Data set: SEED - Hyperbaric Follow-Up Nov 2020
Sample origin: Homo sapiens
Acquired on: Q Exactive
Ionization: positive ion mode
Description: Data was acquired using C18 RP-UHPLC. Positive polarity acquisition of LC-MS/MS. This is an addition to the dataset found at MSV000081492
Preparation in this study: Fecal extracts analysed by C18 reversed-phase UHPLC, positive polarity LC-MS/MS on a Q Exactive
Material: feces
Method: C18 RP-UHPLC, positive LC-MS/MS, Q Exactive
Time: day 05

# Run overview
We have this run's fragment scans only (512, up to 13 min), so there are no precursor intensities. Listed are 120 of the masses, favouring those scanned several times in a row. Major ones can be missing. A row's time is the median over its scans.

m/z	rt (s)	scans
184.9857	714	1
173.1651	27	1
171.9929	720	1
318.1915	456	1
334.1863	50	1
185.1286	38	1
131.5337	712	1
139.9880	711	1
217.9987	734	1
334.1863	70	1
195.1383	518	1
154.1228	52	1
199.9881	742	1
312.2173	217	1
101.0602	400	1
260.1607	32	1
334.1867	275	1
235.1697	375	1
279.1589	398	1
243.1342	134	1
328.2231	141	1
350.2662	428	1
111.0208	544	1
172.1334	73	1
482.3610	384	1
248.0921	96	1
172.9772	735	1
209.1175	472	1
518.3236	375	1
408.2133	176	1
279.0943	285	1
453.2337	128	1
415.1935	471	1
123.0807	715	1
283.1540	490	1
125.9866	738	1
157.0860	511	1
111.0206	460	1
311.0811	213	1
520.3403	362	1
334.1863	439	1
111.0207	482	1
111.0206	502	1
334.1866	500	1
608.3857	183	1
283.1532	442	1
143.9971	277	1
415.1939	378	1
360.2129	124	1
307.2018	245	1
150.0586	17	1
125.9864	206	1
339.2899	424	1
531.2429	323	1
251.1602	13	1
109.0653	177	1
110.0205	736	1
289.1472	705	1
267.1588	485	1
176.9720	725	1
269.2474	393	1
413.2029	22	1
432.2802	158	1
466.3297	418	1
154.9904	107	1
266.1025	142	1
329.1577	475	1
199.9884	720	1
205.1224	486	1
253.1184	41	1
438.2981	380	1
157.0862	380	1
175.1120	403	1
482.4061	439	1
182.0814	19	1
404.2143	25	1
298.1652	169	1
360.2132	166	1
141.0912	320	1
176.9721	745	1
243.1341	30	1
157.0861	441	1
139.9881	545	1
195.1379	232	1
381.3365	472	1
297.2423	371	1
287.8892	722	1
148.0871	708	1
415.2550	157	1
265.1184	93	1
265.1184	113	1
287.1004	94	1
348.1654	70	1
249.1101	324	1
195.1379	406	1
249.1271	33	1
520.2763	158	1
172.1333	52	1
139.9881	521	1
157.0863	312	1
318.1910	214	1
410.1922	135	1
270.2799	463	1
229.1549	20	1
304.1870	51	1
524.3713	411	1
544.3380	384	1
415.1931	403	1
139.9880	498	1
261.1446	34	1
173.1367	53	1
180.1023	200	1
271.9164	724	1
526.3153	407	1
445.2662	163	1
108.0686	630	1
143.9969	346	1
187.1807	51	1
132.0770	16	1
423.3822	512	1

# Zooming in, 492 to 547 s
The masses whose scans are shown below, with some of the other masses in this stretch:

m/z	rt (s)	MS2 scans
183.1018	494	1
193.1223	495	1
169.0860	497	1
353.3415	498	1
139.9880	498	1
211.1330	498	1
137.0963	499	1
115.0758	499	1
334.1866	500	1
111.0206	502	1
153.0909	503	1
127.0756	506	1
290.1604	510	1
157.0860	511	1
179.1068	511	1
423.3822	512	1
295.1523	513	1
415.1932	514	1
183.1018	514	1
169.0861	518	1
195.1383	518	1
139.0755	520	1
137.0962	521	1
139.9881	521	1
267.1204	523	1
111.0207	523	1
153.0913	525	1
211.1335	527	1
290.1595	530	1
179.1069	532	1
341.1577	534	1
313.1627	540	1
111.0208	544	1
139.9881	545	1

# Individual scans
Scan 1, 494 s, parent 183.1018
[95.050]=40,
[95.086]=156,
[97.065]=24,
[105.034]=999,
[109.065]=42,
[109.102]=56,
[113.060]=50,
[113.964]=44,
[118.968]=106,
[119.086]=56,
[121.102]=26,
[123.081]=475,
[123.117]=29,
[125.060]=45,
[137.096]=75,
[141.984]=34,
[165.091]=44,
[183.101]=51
Ion C10H15O3+, likely [M+H]+ of C10H14O3; structure open.
Annotated peaks:
- 183.101 C10H15O3+ (precursor)
- 165.091 C10H13O2+ (loss of H2O)
- 137.096 C9H13O+ (loss of CH2O2)
- 125.060 C7H9O2+ (loss of C3H6O)
- 123.081 C8H11O+ (loss of C2H4O2)
- 119.086 C9H11+ (loss of CH2O2 + H2O)
- 113.060 C6H9O2+ (loss of C4H6O)
- 109.102 C8H13+ (loss of C2H2O3)
- 109.065 C7H9O+ (loss of C3H6O2)
- 105.034 C7H5O+
- 95.086 C7H11+ (loss of C3H4O3)

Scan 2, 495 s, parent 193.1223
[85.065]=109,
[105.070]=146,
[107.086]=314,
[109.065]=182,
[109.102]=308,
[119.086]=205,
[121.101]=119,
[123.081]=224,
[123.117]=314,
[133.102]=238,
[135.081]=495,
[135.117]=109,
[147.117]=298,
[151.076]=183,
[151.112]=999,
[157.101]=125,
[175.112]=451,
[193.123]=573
The ion is C12H17O2+.
Annotated peaks:
- 193.123 C12H17O2+ (precursor)
- 175.112 C12H15O+ (loss of H2O)
- 157.101 C12H13+ (loss of 2 H2O)
- 151.112 C10H15O+ (loss of C2H2O)
- 151.076 C9H11O2+ (loss of C3H6)
- 147.117 C11H15+ (loss of CH2O2)
- 135.117 C10H15+ (loss of C2H2O2)
- 135.081 C9H11O+ (loss of C3H6O)
- 133.102 C10H13+ (loss of C2H4O2)
- 123.117 C9H15+ (loss of C3H2O2)
- 123.081 C8H11O+ (loss of C4H6O)
- 121.101 C9H13+ (loss of C3H4O2)
- 119.086 C9H11+ (loss of C3H6O2)
- 109.102 C8H13+ (loss of C4H4O2)
- 109.065 C7H9O+ (loss of C5H8O)
- 107.086 C8H11+ (loss of C4H6O2)
- 105.070 C8H9+ (loss of C4H8O2)
- 85.065 C5H9O+ (loss of C7H8O)

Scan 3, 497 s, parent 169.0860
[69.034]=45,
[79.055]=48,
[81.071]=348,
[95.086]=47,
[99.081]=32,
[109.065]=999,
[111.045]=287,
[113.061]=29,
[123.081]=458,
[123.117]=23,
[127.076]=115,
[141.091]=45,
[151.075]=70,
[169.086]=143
The ion is C9H13O3+.
Annotated peaks:
- 169.086 C9H13O3+ (precursor)
- 151.075 C9H11O2+ (loss of H2O)
- 141.091 C8H13O2+ (loss of CO)
- 127.076 C7H11O2+ (loss of C2H2O)
- 123.081 C8H11O+ (loss of CH2O2)
- 111.045 C6H7O2+ (loss of C3H6O)
- 109.065 C7H9O+ (loss of C2H4O2)
- 95.086 C7H11+ (loss of C2H2O3)
- 81.071 C6H9+ (loss of C3H4O3)
- 79.055 C6H7+ (loss of C3H6O3)
- 69.034 C4H5O+ (loss of C5H8O2)

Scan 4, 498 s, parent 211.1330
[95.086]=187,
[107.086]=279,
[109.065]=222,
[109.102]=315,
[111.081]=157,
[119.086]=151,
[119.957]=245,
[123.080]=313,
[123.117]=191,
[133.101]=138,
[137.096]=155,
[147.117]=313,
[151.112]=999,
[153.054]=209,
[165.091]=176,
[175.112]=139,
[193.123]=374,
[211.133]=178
Ion C12H19O3+, likely [M+H]+ of C12H18O3; structure open.
Annotated peaks:
- 211.133 C12H19O3+ (precursor)
- 193.123 C12H17O2+ (loss of H2O)
- 175.112 C12H15O+ (loss of 2 H2O)
- 165.091 C10H13O2+ (loss of C2H6O)
- 153.054 C8H9O3+ (loss of C4H10)
- 151.112 C10H15O+ (loss of C2H4O2)
- 147.117 C11H15+ (loss of CH2O2 + H2O)
- 137.096 C9H13O+ (loss of C3H6O2)
- 133.101 C10H13+ (loss of C2H6O3)
- 123.117 C9H15+ (loss of C3H4O3)
- 123.080 C8H11O+ (loss of C4H8O2)
- 119.086 C9H11+ (loss of C3H8O3)
- 111.081 C7H11O+ (loss of C5H8O2)
- 109.102 C8H13+ (loss of C4H6O3)
- 109.065 C7H9O+ (loss of C5H10O2)
- 107.086 C8H11+ (loss of C4H8O3)
- 95.086 C7H11+ (loss of C5H8O3)

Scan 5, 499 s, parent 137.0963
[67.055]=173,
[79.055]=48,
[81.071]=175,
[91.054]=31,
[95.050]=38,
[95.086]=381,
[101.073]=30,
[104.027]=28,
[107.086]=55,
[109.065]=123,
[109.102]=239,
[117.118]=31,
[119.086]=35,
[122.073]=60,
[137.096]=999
The ion is C9H13O+.
Annotated peaks:
- 137.096 C9H13O+ (precursor)
- 122.073 C8H10O+•
- 119.086 C9H11+ (loss of H2O)
- 109.102 C8H13+ (loss of CO)
- 109.065 C7H9O+ (loss of C2H4)
- 107.086 C8H11+ (loss of CH2O)
- 95.086 C7H11+ (loss of C2H2O)
- 95.050 C6H7O+ (loss of C3H6)
- 91.054 C7H7+ (loss of C2H6O)
- 81.071 C6H9+ (loss of C3H4O)
- 79.055 C6H7+ (loss of C3H6O)
- 67.055 C5H7+ (loss of C4H6O)

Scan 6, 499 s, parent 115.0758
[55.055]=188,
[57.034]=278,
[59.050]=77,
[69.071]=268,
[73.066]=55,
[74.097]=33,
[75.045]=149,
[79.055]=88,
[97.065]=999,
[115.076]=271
Ion C6H11O2+, likely [M+H]+ of C6H10O2; structure open.
Ranked candidates for C6H10O2 [M+H]+:
- Hexane-2,5-dione, CC(=O)CCC(C)=O, p=0.19
- 4-hydroxyhex-4-en-2-one, CC=C(O)CC(C)=O, p=0.08
- 1-prop-1-en-2-yloxypropan-2-one, C=C(C)OCC(C)=O, p=0.04
- other, p=0.69
Annotated peaks:
- 115.076 C6H11O2+ (precursor)
- 97.065 C6H9O+ (loss of H2O)
- 79.055 C6H7+ (loss of 2 H2O)
- 75.045 C3H7O2+ (loss of C3H4)
- 73.066 C4H9O+ (loss of C2H2O)
- 69.071 C5H9+ (loss of CH2O2)
- 59.050 C3H7O+ (loss of C3H4O)
- 57.034 C3H5O+ (loss of C3H6O)
- 55.055 C4H7+ (loss of C2H4O2)

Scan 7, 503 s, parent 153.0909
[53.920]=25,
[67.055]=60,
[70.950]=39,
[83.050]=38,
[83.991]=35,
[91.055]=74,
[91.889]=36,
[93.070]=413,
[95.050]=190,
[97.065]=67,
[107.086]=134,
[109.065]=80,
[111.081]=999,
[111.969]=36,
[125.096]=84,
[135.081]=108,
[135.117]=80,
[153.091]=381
The ion is C9H13O2+.
Annotated peaks:
- 153.091 C9H13O2+ (precursor)
- 135.081 C9H11O+ (loss of H2O)
- 125.096 C8H13O+ (loss of CO)
- 111.081 C7H11O+ (loss of C2H2O)
- 109.065 C7H9O+ (loss of C2H4O)
- 107.086 C8H11+ (loss of CH2O2)
- 97.065 C6H9O+ (loss of C3H4O)
- 95.050 C6H7O+ (loss of C3H6O)
- 93.070 C7H9+ (loss of C2H4O2)
- 91.055 C7H7+ (loss of C2H6O2)
- 67.055 C5H7+ (loss of C4H6O2)

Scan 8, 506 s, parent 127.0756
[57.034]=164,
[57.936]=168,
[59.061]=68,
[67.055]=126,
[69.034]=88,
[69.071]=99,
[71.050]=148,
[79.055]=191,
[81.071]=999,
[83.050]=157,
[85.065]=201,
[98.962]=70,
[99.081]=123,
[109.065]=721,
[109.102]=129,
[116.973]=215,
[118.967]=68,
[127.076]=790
Ion C7H11O2+, likely [M+H]+ of C7H10O2; structure open.
Annotated peaks:
- 127.076 C7H11O2+ (precursor)
- 109.065 C7H9O+ (loss of H2O)
- 99.081 C6H11O+ (loss of CO)
- 85.065 C5H9O+ (loss of C2H2O)
- 83.050 C5H7O+ (loss of C2H4O)
- 81.071 C6H9+ (loss of CH2O2)
- 79.055 C6H7+ (loss of CH4O2)
- 71.050 C4H7O+ (loss of C3H4O)
- 69.071 C5H9+ (loss of C2H2O2)
- 69.034 C4H5O+ (loss of C3H6O)
- 67.055 C5H7+ (loss of C2H4O2)
- 57.034 C3H5O+ (loss of C4H6O)

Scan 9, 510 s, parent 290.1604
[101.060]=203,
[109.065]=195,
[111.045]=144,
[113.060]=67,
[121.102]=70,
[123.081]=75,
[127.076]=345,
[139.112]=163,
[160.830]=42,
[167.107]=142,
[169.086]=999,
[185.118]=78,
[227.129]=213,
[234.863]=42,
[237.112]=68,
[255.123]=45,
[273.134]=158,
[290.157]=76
The ion is C13H24NO6+.
Annotated peaks:
- 273.134 C13H21O6+ (loss of NH3)
- 255.123 C13H19O5+ (loss of H2O + NH3)
- 237.112 C13H17O4+ (loss of 2 H2O + NH3)
- 227.129 C12H19O4+ (loss of CH5NO2)
- 185.118 C10H17O3+ (loss of C3H7NO3)
- 169.086 C9H13O3+ (loss of C4H11NO3)
- 167.107 C10H15O2+ (loss of C3H9NO4)
- 139.112 C9H15O+ (loss of C4H9NO5)
- 127.076 C7H11O2+ (loss of C6H13NO4)
- 123.081 C8H11O+ (loss of C5H13NO5)
- 121.102 C9H13+ (loss of C4H11NO6)
- 113.060 C6H9O2+ (loss of C7H15NO4)
- 111.045 C6H7O2+ (loss of C7H17NO4)
- 109.065 C7H9O+ (loss of C6H15NO5)
- 101.060 C5H9O2+ (loss of C8H15NO4)

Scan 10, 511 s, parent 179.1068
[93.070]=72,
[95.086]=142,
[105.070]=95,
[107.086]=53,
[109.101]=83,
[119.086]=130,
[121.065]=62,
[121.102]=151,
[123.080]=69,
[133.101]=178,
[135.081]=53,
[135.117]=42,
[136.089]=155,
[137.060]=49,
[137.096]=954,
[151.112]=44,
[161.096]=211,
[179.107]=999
Ion C11H15O2+, likely [M+H]+ of C11H14O2; structure open. Class: Organooxygen compounds.
Ranked candidates for C11H14O2 [M+H]+:
- 3-acetyl-2,4,4-trimethylcyclohexa-2,5-dien-1-one, CC(=O)C1=C(C)C(=O)C=CC1(C)C, p=0.16
- 2,6-dimethyl-6-(2-oxopropyl)cyclohexa-2,4-dien-1-one, CC(=O)CC1(C)C=CC=C(C)C1=O, p=0.10
- 5-acetyl-4,6,6-trimethylcyclohexa-2,4-dien-1-one, CC(=O)C1=C(C)C=CC(=O)C1(C)C, p=0.07
- other, p=0.67
Annotated peaks:
- 179.107 C11H15O2+ (precursor)
- 161.096 C11H13O+ (loss of H2O)
- 151.112 C10H15O+ (loss of CO)
- 137.096 C9H13O+ (loss of C2H2O)
- 137.060 C8H9O2+ (loss of C3H6)
- 136.089 C9H12O+•
- 135.117 C10H15+ (loss of CO2)
- 135.081 C9H11O+ (loss of C2H4O)
- 133.101 C10H13+ (loss of CH2O2)
- 123.080 C8H11O+ (loss of C3H4O)
- 121.102 C9H13+ (loss of C2H2O2)
- 121.065 C8H9O+ (loss of C3H6O)
- 119.086 C9H11+ (loss of C2H4O2)
- 109.101 C8H13+ (loss of C3H2O2)
- 107.086 C8H11+ (loss of C3H4O2)
- 105.070 C8H9+ (loss of C3H6O2)
- 95.086 C7H11+ (loss of C4H4O2)
- 93.070 C7H9+ (loss of C4H6O2)

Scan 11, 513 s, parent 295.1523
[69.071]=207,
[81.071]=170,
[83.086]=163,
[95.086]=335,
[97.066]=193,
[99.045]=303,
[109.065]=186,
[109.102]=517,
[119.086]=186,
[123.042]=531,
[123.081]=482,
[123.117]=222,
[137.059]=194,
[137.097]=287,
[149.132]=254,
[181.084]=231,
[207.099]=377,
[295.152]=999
Low-mass fragments fit 149.132 C11H17+, 137.097 C9H13O+, 123.117 C9H15+, 123.081 C8H11O+, 119.086 C9H11+, 109.102 C8H13+, 109.065 C7H9O+, 99.045 C5H7O2+, 97.066 C6H9O+, 95.086 C7H11+, 83.086 C6H11+. Formula candidates: C14H22F3O3+ 0.21. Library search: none.

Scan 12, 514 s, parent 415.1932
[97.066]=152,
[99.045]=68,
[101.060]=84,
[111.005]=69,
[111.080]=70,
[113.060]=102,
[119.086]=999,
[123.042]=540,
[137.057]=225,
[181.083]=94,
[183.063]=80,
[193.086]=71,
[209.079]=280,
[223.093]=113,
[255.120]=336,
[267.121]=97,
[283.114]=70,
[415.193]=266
Low-mass fragments fit 119.086 C9H11+, 113.060 C6H9O2+, 101.060 C5H9O2+, 99.045 C5H7O2+, 97.066 C6H9O+. No confident formula. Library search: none.

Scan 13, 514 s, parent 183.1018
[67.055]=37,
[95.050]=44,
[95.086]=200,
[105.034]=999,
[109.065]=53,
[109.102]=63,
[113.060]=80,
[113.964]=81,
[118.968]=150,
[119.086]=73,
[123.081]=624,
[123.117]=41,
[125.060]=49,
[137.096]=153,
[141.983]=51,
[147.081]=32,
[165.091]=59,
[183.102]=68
Ion C10H15O3+, likely [M+H]+ of C10H14O3; structure open.
Annotated peaks:
- 183.102 C10H15O3+ (precursor)
- 165.091 C10H13O2+ (loss of H2O)
- 137.096 C9H13O+ (loss of CH2O2)
- 125.060 C7H9O2+ (loss of C3H6O)
- 123.081 C8H11O+ (loss of C2H4O2)
- 119.086 C9H11+ (loss of CH2O2 + H2O)
- 113.060 C6H9O2+ (loss of C4H6O)
- 109.102 C8H13+ (loss of C2H2O3)
- 109.065 C7H9O+ (loss of C3H6O2)
- 105.034 C7H5O+
- 95.086 C7H11+ (loss of C3H4O3)
- 95.050 C6H7O+ (loss of C4H8O2)

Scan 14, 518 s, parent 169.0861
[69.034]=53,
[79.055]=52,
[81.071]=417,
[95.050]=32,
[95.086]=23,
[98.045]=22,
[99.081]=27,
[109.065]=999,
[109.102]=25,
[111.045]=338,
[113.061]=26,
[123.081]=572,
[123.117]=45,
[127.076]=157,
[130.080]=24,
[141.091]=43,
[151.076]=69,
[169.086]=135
Ion C9H13O3+, likely [M+H]+ of C9H12O3; structure open.
Ranked candidates for C9H12O3 [M+H]+:
- 3-methyl-2-(3-oxobutyl)-2H-furan-5-one, CC(=O)CCC1OC(=O)C=C1C, p=0.18
- 3,5-dimethyl-5-(2-oxopropyl)furan-2-one, CC(=O)CC1(C)C=C(C)C(=O)O1, p=0.14
- CC(=O)CCC1=C(C)COC1=O (in silico), p=0.07
- CC(=O)CC1OC(=O)C(C)=C1C (in silico), p=0.03
- other, p=0.58
Annotated peaks:
- 169.086 C9H13O3+ (precursor)
- 151.076 C9H11O2+ (loss of H2O)
- 141.091 C8H13O2+ (loss of CO)
- 127.076 C7H11O2+ (loss of C2H2O)
- 123.081 C8H11O+ (loss of CH2O2)
- 111.045 C6H7O2+ (loss of C3H6O)
- 109.065 C7H9O+ (loss of C2H4O2)
- 81.071 C6H9+ (loss of C3H4O3)
- 79.055 C6H7+ (loss of C3H6O3)
- 69.034 C4H5O+ (loss of C5H8O2)

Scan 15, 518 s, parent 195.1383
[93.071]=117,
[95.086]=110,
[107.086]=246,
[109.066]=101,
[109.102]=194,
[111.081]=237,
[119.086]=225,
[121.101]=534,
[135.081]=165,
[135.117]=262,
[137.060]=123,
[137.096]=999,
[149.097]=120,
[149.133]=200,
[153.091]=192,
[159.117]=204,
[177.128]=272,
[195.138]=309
The ion is C12H19O2+.
Ranked candidates for C12H18O2 [M+H]+:
- 3,4,4-trimethyl-5-(2-oxopropyl)cyclohex-2-en-1-one, CC(=O)CC1CC(=O)C=C(C)C1(C)C, p=0.11
- 7,7-dimethyl-1-(2-oxopropyl)bicyclo[2.2.1]heptan-2-one, CC(=O)CC12CCC(CC1=O)C2(C)C, p=0.07
- other, p=0.82
Annotated peaks:
- 195.138 C12H19O2+ (precursor)
- 177.128 C12H17O+ (loss of H2O)
- 159.117 C12H15+ (loss of 2 H2O)
- 153.091 C9H13O2+ (loss of C3H6)
- 149.133 C11H17+ (loss of CH2O2)
- 149.097 C10H13O+ (loss of C2H6O)
- 137.096 C9H13O+ (loss of C3H6O)
- 137.060 C8H9O2+ (loss of C4H10)
- 135.117 C10H15+ (loss of C2H4O2)
- 135.081 C9H11O+ (loss of C3H8O)
- 121.101 C9H13+ (loss of C3H6O2)
- 119.086 C9H11+ (loss of C3H8O2)
- 111.081 C7H11O+ (loss of C5H8O)
- 109.102 C8H13+ (loss of C4H6O2)
- 109.066 C7H9O+ (loss of C5H10O)
- 107.086 C8H11+ (loss of C4H8O2)
- 95.086 C7H11+ (loss of C5H8O2)
- 93.071 C7H9+ (loss of C5H10O2)

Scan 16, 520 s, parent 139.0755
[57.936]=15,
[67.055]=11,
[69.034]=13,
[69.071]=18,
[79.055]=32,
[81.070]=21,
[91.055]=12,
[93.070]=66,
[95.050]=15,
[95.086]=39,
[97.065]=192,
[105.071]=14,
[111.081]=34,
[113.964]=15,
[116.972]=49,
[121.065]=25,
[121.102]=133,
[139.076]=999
The ion is C8H11O2+.
Ranked candidates for C8H10O2 [M+H]+:
- 2-Acetyl-3,5-dimethylfuran, CC(=O)c1oc(C)cc1C, p=0.09
- 3-Acetyl-2,5-dimethylfuran, CC(=O)c1cc(C)oc1C, p=0.07
- 1-(4,5-dimethylfuran-2-yl)ethanone, CC(=O)c1cc(C)c(C)o1, p=0.04
- [(E)-hex-2-en-4-ynyl] acetate, CC#CC=CCOC(C)=O, p=0.03
- other, p=0.77
Annotated peaks:
- 139.076 C8H11O2+ (precursor)
- 121.065 C8H9O+ (loss of H2O)
- 111.081 C7H11O+ (loss of CO)
- 97.065 C6H9O+ (loss of C2H2O)
- 95.086 C7H11+ (loss of CO2)
- 95.050 C6H7O+ (loss of C2H4O)
- 93.070 C7H9+ (loss of CH2O2)
- 91.055 C7H7+ (loss of CH4O2)
- 81.070 C6H9+ (loss of C2H2O2)
- 79.055 C6H7+ (loss of C2H4O2)
- 69.071 C5H9+ (loss of C3H2O2)
- 69.034 C4H5O+ (loss of C4H6O)
- 67.055 C5H7+ (loss of C3H4O2)

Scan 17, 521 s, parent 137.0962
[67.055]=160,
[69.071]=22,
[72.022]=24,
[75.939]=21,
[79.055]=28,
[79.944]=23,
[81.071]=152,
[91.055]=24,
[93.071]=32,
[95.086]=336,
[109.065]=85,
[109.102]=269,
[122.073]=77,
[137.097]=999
The ion is C9H13O+.
Ranked candidates for C9H12O [M+H]+:
- 4-Ethyl-2-methylphenol, CCc1ccc(O)c(C)c1, p=0.05
- 2-Ethyl-6-methylphenol, CCc1cccc(C)c1O, p=0.04
- Cc1ccc(C(C)O)cc1, p=0.04
- 2-Ethyl-4-methylphenol, CCc1cc(C)ccc1O, p=0.03
- other, p=0.84
Annotated peaks:
- 137.097 C9H13O+ (precursor)
- 122.073 C8H10O+•
- 109.102 C8H13+ (loss of CO)
- 109.065 C7H9O+ (loss of C2H4)
- 95.086 C7H11+ (loss of C2H2O)
- 93.071 C7H9+ (loss of C2H4O)
- 91.055 C7H7+ (loss of C2H6O)
- 81.071 C6H9+ (loss of C3H4O)
- 79.055 C6H7+ (loss of C3H6O)
- 69.071 C5H9+ (loss of C4H4O)
- 67.055 C5H7+ (loss of C4H6O)

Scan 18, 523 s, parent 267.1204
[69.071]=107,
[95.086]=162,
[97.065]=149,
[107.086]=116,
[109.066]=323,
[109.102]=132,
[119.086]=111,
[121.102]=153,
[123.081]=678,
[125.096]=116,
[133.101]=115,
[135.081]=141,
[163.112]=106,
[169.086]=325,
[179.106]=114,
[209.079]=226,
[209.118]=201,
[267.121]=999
Ion C12H20NaO5+, likely [M+Na]+ of C12H20O5; structure open. A better scan would help confirm this.
Annotated peaks:
- 267.121 C12H20NaO5+ (precursor)
- 209.118 C12H17O3+
- 209.079 C9H14NaO4+ (loss of C3H6O)
- 179.106 C9H16NaO2+ (loss of C3H4O3)
- 169.086 C9H13O3+ (loss of C3H7NaO2)
- 163.112 C11H15O+
- 135.081 C9H11O+
- 133.101 C10H13+
- 125.096 C8H13O+ (loss of C4H7NaO4)
- 123.081 C8H11O+ (loss of C4H9NaO4)
- 121.102 C9H13+ (loss of C3H7NaO5)
- 119.086 C9H11+
- 109.102 C8H13+ (loss of C4H7NaO5)
- 109.066 C7H9O+ (loss of C5H11NaO4)
- 107.086 C8H11+ (loss of C4H9NaO5)
- 97.065 C6H9O+ (loss of C6H11NaO4)
- 95.086 C7H11+ (loss of C5H9NaO5)
- 69.071 C5H9+ (loss of C7H11NaO5)

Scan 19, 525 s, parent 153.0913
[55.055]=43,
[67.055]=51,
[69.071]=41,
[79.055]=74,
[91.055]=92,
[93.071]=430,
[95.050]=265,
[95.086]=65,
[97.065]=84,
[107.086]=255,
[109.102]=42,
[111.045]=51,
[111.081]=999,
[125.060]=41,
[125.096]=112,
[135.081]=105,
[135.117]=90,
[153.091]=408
The ion is C9H13O2+.
Annotated peaks:
- 153.091 C9H13O2+ (precursor)
- 135.081 C9H11O+ (loss of H2O)
- 125.096 C8H13O+ (loss of CO)
- 125.060 C7H9O2+ (loss of C2H4)
- 111.081 C7H11O+ (loss of C2H2O)
- 111.045 C6H7O2+ (loss of C3H6)
- 109.102 C8H13+ (loss of CO2)
- 107.086 C8H11+ (loss of CH2O2)
- 97.065 C6H9O+ (loss of C3H4O)
- 95.086 C7H11+ (loss of C2H2O2)
- 95.050 C6H7O+ (loss of C3H6O)
- 93.071 C7H9+ (loss of C2H4O2)
- 91.055 C7H7+ (loss of C2H6O2)
- 79.055 C6H7+ (loss of C3H6O2)
- 69.071 C5H9+ (loss of C4H4O2)
- 67.055 C5H7+ (loss of C4H6O2)
- 55.055 C4H7+ (loss of C5H6O2)

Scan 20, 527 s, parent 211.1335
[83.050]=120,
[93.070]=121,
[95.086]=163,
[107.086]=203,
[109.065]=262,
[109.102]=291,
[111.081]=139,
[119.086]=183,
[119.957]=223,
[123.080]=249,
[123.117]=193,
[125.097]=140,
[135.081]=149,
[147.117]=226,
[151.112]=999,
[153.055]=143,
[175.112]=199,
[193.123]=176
Ion C12H19O3+, likely [M+H]+ of C12H18O3; structure open.
Ranked candidates for C12H18O3 [M+H]+:
- CC1=C(C)C2(C)OC2(C)OC2(C)OC12C, p=0.06
- 2,2,3,6,6-pentamethyl-1,7-dioxaspiro[4.4]non-3-en-8-one, CC1=CC2(CC(=O)OC2(C)C)OC1(C)C, p=0.05
- 2-(2,2,6,6-tetramethyl-4-oxocyclohexylidene)acetic acid, CC1(C)CC(=O)CC(C)(C)C1=CC(=O)O, p=0.04
- other, p=0.85
Annotated peaks:
- 193.123 C12H17O2+ (loss of H2O)
- 175.112 C12H15O+ (loss of 2 H2O)
- 153.055 C8H9O3+ (loss of C4H10)
- 151.112 C10H15O+ (loss of C2H4O2)
- 147.117 C11H15+ (loss of CH2O2 + H2O)
- 135.081 C9H11O+ (loss of C3H8O2)
- 125.097 C8H13O+ (loss of C4H6O2)
- 123.117 C9H15+ (loss of C3H4O3)
- 123.080 C8H11O+ (loss of C4H8O2)
- 119.086 C9H11+ (loss of C3H8O3)
- 111.081 C7H11O+ (loss of C5H8O2)
- 109.102 C8H13+ (loss of C4H6O3)
- 109.065 C7H9O+ (loss of C5H10O2)
- 107.086 C8H11+ (loss of C4H8O3)
- 95.086 C7H11+ (loss of C5H8O3)
- 93.070 C7H9+ (loss of C5H10O3)
- 83.050 C5H7O+ (loss of C7H12O2)

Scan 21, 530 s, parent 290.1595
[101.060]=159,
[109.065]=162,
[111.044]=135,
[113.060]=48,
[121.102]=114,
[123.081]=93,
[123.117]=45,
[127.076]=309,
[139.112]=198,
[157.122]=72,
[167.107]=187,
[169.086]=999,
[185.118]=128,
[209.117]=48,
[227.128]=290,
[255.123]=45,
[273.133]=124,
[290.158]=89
Ion C13H24NO6+, likely [M+NH4]+ of C13H20O6; structure open.
Ranked candidates for C13H20O6 [M+NH4]+:
- 6,8-dioxotridecanedioic acid, O=C(O)CCCCC(=O)CC(=O)CCCCC(=O)O, p=0.05
- CCC1CC(=O)OC(C)CC(=O)OC(C)CC(=O)O1, p=0.03
- CC(C)(CC(=O)CC(=O)CC(C)(C)C(=O)O)C(=O)O (in silico), p=0.03
- other, p=0.89
Annotated peaks:
- 290.158 C13H24NO6+ (precursor)
- 273.133 C13H21O6+ (loss of NH3)
- 255.123 C13H19O5+ (loss of H2O + NH3)
- 227.128 C12H19O4+ (loss of CH5NO2)
- 209.117 C12H17O3+
- 185.118 C10H17O3+ (loss of C3H7NO3)
- 169.086 C9H13O3+ (loss of C4H11NO3)
- 167.107 C10H15O2+ (loss of C3H9NO4)
- 157.122 C9H17O2+ (loss of C4H7NO4)
- 139.112 C9H15O+ (loss of C4H9NO5)
- 127.076 C7H11O2+ (loss of C6H13NO4)
- 123.117 C9H15+ (loss of C4H9NO6)
- 123.081 C8H11O+ (loss of C5H13NO5)
- 121.102 C9H13+ (loss of C4H11NO6)
- 113.060 C6H9O2+ (loss of C7H15NO4)
- 111.044 C6H7O2+ (loss of C7H17NO4)
- 109.065 C7H9O+ (loss of C6H15NO5)
- 101.060 C5H9O2+ (loss of C8H15NO4)

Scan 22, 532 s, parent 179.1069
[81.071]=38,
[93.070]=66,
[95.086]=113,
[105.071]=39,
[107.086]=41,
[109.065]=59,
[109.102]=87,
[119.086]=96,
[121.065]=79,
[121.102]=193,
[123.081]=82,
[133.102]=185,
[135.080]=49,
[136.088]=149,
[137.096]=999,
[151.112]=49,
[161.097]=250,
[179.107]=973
Ion C11H15O2+, likely [M+H]+ of C11H14O2; structure open.
Ranked candidates for C11H14O2 [M+H]+:
- 3-acetyl-2,4,4-trimethylcyclohexa-2,5-dien-1-one, CC(=O)C1=C(C)C(=O)C=CC1(C)C, p=0.16
- 2,6-dimethyl-6-(2-oxopropyl)cyclohexa-2,4-dien-1-one, CC(=O)CC1(C)C=CC=C(C)C1=O, p=0.10
- 5-acetyl-4,6,6-trimethylcyclohexa-2,4-dien-1-one, CC(=O)C1=C(C)C=CC(=O)C1(C)C, p=0.07
- other, p=0.67
Annotated peaks:
- 179.107 C11H15O2+ (precursor)
- 161.097 C11H13O+ (loss of H2O)
- 151.112 C10H15O+ (loss of CO)
- 137.096 C9H13O+ (loss of C2H2O)
- 136.088 C9H12O+•
- 135.080 C9H11O+ (loss of C2H4O)
- 133.102 C10H13+ (loss of CH2O2)
- 123.081 C8H11O+ (loss of C3H4O)
- 121.102 C9H13+ (loss of C2H2O2)
- 121.065 C8H9O+ (loss of C3H6O)
- 119.086 C9H11+ (loss of C2H4O2)
- 109.102 C8H13+ (loss of C3H2O2)
- 109.065 C7H9O+ (loss of C4H6O)
- 107.086 C8H11+ (loss of C3H4O2)
- 95.086 C7H11+ (loss of C4H4O2)
- 93.070 C7H9+ (loss of C4H6O2)

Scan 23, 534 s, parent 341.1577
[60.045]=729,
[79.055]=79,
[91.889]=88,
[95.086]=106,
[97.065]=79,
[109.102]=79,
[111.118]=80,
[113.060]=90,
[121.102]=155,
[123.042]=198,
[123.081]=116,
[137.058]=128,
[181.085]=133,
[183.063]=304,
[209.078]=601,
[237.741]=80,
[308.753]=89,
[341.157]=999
Ion C15H26NaO7+, likely [M+Na]+ of C15H26O7; structure open.
Annotated peaks:
- 341.157 C15H26NaO7+ (precursor)
- 209.078 C9H14NaO4+ (loss of C6H12O3)
- 183.063 C7H12NaO4+ (loss of C8H14O3)
- 181.085 C8H14NaO3+ (loss of C7H12O4)
- 137.058 C6H10NaO2+
- 123.081 C8H11O+
- 123.042 C5H8NaO2+
- 121.102 C9H13+
- 113.060 C6H9O2+
- 111.118 C8H15+
- 109.102 C8H13+
- 97.065 C6H9O+
- 95.086 C7H11+
- 79.055 C6H7+

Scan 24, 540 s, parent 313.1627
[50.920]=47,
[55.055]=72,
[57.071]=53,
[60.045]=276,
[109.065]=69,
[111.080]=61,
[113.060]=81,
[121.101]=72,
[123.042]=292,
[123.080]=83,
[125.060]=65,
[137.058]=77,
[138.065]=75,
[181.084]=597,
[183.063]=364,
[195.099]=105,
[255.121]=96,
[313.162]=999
Ion C14H26NaO6+, likely [M+Na]+ of C14H26O6; structure open. A better scan would help confirm this.
Annotated peaks:
- 313.162 C14H26NaO6+ (precursor)
- 255.121 C11H20NaO5+ (loss of C3H6O)
- 195.099 C9H16NaO3+ (loss of C5H10O3)
- 183.063 C7H12NaO4+ (loss of C7H14O2)
- 181.084 C8H14NaO3+ (loss of C6H12O3)
- 137.058 C6H10NaO2+ (loss of C8H16O4)
- 125.060 C7H9O2+
- 123.080 C8H11O+
- 123.042 C5H8NaO2+ (loss of C9H18O4)
- 121.101 C9H13+
- 113.060 C6H9O2+
- 111.080 C7H11O+
- 109.065 C7H9O+
- 57.071 C4H9+
- 55.055 C4H7+

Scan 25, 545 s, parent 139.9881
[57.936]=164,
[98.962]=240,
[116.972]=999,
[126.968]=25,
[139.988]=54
Likely inorganic or metal-containing ion.

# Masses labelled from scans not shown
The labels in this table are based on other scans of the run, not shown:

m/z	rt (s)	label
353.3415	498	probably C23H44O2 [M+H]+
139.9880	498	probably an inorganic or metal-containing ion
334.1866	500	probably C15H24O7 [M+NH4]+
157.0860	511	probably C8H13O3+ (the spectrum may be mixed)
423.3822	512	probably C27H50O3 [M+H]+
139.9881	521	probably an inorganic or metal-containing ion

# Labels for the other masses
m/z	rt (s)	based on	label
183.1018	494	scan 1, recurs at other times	probably C10H14O3 [M+H]+ (perhaps background, or a peak's tail)
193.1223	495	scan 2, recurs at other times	C12H17O2+ (perhaps background, or a peak's tail)
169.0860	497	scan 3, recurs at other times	C9H13O3+ (perhaps background, or a peak's tail)
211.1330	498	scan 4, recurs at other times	probably C12H18O3 [M+H]+ (perhaps background, or a peak's tail)
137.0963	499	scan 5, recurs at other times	C9H13O+ (perhaps background, or a peak's tail)
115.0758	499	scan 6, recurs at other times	probably C6H10O2 [M+H]+ (perhaps background, or a peak's tail)
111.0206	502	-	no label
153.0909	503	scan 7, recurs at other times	C9H13O2+ (perhaps background, or a peak's tail)
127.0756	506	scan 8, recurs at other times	probably C7H10O2 [M+H]+ (perhaps background, or a peak's tail)
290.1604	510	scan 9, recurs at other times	C13H24NO6+ (perhaps background, or a peak's tail)
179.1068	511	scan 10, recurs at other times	probably C11H14O2 [M+H]+ (perhaps background, or a peak's tail)
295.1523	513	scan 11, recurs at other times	no label (perhaps background, or a peak's tail)
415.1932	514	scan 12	no label
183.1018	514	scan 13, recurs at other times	probably C10H14O3 [M+H]+ (perhaps background, or a peak's tail)
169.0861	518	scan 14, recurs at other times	probably C9H12O3 [M+H]+ (perhaps background, or a peak's tail)
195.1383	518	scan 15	C12H19O2+
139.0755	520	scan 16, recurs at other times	C8H11O2+ (perhaps background, or a peak's tail)
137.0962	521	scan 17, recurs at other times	C9H13O+ (perhaps background, or a peak's tail)
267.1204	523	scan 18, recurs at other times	probably C12H20O5 [M+Na]+ (perhaps background, or a peak's tail)
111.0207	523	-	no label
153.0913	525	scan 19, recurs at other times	C9H13O2+ (perhaps background, or a peak's tail)
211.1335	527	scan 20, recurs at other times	probably C12H18O3 [M+H]+ (perhaps background, or a peak's tail)
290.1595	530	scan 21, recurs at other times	probably C13H20O6 [M+NH4]+ (perhaps background, or a peak's tail)
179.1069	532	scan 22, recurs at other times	probably C11H14O2 [M+H]+ (perhaps background, or a peak's tail)
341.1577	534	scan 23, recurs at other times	probably C15H26O7 [M+Na]+ (perhaps background, or a peak's tail)
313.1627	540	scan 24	probably C14H26O6 [M+Na]+
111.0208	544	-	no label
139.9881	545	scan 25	probably an inorganic or metal-containing ion